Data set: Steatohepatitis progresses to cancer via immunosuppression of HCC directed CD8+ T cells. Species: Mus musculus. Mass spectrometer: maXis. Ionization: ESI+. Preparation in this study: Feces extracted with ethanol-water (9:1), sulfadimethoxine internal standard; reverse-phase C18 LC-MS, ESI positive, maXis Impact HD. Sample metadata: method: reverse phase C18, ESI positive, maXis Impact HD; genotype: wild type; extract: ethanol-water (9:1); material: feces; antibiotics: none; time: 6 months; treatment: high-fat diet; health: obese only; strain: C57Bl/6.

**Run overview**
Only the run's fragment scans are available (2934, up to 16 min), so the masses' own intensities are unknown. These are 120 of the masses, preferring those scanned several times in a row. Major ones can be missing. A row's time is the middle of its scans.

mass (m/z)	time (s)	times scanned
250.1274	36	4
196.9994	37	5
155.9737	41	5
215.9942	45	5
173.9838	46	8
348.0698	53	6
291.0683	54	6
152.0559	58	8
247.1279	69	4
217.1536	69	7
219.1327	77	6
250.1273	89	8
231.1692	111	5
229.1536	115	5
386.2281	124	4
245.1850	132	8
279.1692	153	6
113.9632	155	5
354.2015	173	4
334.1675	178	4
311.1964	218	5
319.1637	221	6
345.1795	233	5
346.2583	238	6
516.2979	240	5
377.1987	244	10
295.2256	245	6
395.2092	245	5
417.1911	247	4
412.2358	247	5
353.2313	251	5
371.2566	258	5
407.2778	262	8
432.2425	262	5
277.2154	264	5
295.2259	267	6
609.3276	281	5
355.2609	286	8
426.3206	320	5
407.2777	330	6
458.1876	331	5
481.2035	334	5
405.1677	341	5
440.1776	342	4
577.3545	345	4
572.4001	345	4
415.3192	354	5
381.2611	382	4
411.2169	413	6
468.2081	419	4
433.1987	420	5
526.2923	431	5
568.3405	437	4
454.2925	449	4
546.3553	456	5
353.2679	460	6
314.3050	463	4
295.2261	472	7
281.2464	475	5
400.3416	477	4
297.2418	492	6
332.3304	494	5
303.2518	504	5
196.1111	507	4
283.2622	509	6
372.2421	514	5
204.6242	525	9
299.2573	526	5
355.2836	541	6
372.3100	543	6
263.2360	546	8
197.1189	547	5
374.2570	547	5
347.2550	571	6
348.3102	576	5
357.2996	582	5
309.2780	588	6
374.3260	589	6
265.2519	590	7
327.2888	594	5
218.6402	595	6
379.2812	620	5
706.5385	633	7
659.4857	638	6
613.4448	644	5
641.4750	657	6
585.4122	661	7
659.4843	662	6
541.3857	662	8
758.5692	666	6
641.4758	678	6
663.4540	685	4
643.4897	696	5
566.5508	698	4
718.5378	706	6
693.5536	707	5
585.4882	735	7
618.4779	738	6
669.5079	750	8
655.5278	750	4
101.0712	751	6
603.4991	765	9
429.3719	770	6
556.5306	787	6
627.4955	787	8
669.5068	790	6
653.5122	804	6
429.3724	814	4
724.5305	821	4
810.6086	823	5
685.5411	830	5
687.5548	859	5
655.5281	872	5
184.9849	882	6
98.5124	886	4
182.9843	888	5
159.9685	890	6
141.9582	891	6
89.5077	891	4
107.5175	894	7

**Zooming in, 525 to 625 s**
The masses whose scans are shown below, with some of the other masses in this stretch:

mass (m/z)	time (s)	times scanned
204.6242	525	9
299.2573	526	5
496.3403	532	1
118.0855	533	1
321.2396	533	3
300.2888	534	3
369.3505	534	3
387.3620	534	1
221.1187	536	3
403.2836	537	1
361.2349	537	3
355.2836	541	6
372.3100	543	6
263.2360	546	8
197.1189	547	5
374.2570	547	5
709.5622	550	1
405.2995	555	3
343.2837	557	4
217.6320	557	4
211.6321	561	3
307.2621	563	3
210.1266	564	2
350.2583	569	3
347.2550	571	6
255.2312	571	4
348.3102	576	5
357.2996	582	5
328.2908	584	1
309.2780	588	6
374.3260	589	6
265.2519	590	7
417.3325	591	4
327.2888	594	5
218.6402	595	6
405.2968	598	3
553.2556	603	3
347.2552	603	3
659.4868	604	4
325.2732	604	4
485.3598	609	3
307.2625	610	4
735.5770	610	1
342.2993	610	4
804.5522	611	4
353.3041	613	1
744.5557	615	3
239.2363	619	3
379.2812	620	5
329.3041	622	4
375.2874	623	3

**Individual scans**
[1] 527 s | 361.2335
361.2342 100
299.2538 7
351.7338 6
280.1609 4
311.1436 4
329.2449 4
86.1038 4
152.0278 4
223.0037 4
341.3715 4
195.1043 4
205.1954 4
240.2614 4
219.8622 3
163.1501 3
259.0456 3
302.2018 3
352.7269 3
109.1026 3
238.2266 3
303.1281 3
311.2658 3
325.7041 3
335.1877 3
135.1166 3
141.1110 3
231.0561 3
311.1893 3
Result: The ion is C20H34NaO4+. This ion alone may not settle the call.

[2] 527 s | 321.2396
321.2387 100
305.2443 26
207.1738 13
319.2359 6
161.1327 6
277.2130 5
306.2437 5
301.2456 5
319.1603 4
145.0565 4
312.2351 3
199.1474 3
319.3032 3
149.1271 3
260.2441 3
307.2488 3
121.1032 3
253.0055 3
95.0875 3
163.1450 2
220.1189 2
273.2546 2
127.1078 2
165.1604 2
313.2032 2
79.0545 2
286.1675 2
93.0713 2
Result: Ion formula probably C18H34NaO3+.

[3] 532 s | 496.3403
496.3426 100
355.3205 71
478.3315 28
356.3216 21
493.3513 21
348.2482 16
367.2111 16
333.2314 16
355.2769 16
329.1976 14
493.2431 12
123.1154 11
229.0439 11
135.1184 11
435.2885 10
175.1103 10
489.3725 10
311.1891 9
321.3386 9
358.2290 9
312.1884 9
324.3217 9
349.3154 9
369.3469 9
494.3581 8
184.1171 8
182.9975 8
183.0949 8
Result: lysophosphatidylethanolamine; LPE 19:0; C24H50NO7P; [M+H]+.
Peak formulas, by exact mass: 496.3426 C24H51NO7P+ precursor | 355.3205 C22H43O3+ (loss of C2H8NO4P) | 175.1103 C12H15O+

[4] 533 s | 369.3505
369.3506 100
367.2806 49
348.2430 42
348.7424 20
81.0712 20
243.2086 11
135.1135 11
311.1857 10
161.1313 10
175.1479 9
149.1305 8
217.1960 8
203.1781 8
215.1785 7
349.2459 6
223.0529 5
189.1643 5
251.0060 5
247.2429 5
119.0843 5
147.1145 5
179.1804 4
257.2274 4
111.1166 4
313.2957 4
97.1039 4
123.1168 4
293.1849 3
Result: Ion formula probably C27H45+. This scan alone may not settle the call. Some main peaks are unassigned, so the spectrum may be mixed.

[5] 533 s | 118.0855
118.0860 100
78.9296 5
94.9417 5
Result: Ion formula probably C5H12NO2+. This scan alone may not settle the call.

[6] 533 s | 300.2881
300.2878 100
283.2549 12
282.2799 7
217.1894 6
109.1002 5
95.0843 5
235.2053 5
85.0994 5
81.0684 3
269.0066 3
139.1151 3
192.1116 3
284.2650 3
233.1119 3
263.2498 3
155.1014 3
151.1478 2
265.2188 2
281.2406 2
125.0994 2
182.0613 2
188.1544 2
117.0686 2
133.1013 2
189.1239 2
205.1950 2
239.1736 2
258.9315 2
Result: Ion formula probably C18H38NO2+.

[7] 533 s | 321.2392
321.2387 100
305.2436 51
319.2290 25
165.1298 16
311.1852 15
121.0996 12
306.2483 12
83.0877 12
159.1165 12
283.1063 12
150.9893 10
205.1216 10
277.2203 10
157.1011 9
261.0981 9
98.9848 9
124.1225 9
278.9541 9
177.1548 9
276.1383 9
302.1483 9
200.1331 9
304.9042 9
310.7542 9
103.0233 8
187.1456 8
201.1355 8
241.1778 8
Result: The ion is C18H34NaO3+. This ion alone may not settle the call.

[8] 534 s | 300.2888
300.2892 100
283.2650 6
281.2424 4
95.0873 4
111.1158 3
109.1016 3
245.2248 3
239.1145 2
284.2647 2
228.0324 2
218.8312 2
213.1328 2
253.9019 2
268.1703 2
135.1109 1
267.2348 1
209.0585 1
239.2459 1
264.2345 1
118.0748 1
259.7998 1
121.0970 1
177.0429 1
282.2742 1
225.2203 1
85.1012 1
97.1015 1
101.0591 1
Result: The ion is C18H38NO2+.

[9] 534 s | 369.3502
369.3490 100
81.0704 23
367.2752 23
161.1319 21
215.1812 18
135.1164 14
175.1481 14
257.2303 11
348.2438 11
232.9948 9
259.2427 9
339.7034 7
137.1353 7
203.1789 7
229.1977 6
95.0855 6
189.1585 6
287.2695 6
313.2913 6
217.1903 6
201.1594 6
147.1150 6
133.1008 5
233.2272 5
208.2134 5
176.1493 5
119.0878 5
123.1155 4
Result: The ion is C27H45+.

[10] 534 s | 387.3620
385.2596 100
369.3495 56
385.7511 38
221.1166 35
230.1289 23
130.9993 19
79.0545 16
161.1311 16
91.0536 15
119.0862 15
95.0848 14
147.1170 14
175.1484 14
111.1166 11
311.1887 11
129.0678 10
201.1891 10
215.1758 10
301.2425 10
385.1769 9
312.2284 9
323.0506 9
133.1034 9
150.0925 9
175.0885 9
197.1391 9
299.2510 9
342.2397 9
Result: Ion formula probably C27H47O+.

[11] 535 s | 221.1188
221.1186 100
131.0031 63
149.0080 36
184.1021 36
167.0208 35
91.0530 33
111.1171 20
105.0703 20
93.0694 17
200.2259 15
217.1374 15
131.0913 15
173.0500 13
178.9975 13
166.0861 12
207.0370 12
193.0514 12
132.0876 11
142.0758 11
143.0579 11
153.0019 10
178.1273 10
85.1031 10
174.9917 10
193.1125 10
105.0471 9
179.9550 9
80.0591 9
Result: By mass alone: 111.1171 C8H15+, 105.0703 C8H9+. No formula scored well. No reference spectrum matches.

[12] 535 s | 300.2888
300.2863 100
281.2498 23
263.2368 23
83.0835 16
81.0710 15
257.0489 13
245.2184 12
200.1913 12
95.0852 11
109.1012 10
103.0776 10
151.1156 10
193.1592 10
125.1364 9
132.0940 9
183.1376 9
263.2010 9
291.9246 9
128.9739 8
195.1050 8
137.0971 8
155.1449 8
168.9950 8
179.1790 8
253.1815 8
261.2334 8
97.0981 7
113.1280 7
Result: Ion formula probably C18H38NO2+.

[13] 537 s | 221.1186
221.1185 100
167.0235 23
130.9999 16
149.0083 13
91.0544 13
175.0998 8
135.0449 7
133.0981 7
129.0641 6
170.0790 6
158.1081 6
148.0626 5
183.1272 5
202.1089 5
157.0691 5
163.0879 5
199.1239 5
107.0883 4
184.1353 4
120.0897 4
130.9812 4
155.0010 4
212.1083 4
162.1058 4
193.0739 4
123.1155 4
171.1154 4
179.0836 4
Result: By mass alone: 91.0544 C7H7+. No formula scored well. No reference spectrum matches.

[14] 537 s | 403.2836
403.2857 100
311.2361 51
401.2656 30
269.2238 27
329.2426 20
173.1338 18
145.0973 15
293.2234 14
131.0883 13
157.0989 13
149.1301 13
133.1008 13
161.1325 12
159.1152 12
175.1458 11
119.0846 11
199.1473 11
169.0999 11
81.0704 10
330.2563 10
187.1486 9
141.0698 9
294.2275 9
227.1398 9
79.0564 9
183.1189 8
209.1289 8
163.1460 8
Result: The ion is C25H39O4+.

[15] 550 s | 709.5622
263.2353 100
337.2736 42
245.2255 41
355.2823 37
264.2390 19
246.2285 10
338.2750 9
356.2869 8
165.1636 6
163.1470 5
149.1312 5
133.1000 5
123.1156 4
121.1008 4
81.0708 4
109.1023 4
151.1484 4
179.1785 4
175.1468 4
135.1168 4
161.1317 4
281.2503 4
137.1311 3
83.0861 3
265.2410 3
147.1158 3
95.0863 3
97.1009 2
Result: The ion is C42H77O8+.
Peak formulas, by exact mass: 355.2823 C21H39O4+ | 337.2736 C21H37O3+ | 263.2353 C18H31O+ | 245.2255 C18H29+ | 179.1785 C13H23+ | 165.1636 C12H21+ | 163.1470 C12H19+ | 151.1484 C11H19+ | 149.1312 C11H17+ | 133.1000 C10H13+ | 123.1156 C9H15+ | 121.1008 C9H13+

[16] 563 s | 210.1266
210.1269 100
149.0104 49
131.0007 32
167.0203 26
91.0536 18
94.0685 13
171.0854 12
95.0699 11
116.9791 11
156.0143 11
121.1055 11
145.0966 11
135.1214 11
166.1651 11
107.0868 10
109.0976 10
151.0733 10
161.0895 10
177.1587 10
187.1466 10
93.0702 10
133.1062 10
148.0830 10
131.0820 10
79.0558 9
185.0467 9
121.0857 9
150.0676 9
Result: By mass alone: 93.0702 C7H9+, 91.0536 C7H7+. No formula scored well. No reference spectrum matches.

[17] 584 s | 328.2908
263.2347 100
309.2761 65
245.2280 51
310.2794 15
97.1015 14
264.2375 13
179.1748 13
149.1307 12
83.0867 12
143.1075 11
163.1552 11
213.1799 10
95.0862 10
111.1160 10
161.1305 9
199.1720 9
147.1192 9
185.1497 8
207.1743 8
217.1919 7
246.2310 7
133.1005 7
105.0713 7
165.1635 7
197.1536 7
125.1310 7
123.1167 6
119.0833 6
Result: By mass alone: 123.1167 C9H15+, 111.1160 C8H15+, 97.1015 C7H13+. No formula scored well. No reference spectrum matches.

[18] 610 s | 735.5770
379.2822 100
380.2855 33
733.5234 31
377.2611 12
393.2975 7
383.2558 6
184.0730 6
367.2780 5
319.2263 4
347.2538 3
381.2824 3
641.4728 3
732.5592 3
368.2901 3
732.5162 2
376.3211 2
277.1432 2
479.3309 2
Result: Ion formula probably C42H80NaO8+.
Peak formulas, by exact mass: 319.2263 C20H31O3+

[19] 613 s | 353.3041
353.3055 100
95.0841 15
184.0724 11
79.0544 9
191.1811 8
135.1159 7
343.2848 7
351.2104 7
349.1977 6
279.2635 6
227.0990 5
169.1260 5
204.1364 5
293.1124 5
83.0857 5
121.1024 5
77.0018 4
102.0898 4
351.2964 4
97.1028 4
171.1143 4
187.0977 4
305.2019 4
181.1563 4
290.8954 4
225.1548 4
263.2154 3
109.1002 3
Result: By mass alone: 135.1159 C10H15+, 109.1002 C8H13+, 83.0857 C6H11+, 79.0544 C6H7+. No formula scored well. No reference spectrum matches.

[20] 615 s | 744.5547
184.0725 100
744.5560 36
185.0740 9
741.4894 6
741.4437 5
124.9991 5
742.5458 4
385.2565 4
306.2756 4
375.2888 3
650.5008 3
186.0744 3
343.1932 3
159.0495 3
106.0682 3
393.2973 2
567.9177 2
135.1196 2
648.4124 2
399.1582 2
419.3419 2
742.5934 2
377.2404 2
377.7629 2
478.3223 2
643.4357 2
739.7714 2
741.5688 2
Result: The ion is C41H79NO8P+. Class: Glycerophospholipids.
Peak formulas, by exact mass: 744.5560 C41H79NO8P+ precursor | 184.0725 C5H15NO4P+ | 124.9991 C2H6O4P+

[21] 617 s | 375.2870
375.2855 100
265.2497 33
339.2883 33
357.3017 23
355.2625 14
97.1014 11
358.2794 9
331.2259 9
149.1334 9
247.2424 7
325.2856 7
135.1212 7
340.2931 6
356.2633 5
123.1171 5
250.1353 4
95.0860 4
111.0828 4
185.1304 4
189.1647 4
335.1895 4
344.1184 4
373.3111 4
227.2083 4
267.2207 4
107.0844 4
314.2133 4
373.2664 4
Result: By mass alone: 123.1171 C9H15+, 107.0844 C8H11+, 97.1014 C7H13+, 95.0860 C7H11+. No formula scored well. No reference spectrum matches.

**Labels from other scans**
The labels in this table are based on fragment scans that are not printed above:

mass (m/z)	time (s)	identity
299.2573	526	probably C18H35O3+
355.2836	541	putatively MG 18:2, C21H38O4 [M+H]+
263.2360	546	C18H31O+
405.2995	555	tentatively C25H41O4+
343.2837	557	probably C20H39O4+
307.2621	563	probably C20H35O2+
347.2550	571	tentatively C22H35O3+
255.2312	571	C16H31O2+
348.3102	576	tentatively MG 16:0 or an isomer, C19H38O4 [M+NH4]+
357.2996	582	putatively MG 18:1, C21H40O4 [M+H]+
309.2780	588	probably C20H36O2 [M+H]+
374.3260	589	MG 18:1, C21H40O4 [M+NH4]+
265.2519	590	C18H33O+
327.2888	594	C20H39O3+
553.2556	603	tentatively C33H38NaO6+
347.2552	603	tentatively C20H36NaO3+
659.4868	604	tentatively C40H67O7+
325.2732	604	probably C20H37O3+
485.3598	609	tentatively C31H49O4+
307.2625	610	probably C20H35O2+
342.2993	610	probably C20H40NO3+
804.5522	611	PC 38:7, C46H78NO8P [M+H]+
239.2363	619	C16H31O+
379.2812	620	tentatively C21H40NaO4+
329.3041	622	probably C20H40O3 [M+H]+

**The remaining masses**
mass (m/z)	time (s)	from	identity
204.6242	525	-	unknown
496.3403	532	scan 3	LPE 19:0, C24H50NO7P [M+H]+
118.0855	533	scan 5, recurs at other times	tentatively C5H12NO2+ (perhaps background, or a peak's tail)
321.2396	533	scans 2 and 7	tentatively C18H34NaO3+
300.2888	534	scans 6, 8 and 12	tentatively C18H38NO2+
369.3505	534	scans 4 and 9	tentatively C27H45+ (the spectrum may be mixed)
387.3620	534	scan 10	tentatively C27H47O+
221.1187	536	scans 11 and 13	unknown
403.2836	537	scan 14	probably C25H39O4+
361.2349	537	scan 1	probably C20H34NaO4+
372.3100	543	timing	probably [M+NH4]+ of the molecule that gives 355.2836 (putatively MG 18:2)
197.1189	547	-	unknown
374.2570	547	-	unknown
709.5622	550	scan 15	C42H77O8+
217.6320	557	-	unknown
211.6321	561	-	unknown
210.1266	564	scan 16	unknown
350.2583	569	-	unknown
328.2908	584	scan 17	unknown
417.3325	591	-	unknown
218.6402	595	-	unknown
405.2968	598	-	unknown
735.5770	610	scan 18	tentatively C42H80NaO8+
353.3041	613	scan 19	unknown
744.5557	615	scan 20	C41H79NO8P+
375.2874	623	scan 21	unknown

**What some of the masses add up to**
- At 541 s, 2 masses probably come from one molecule, putatively MG 18:2 (C21H38O4): 355.2836 [M+H]+ and 372.3100 [M+NH4]+.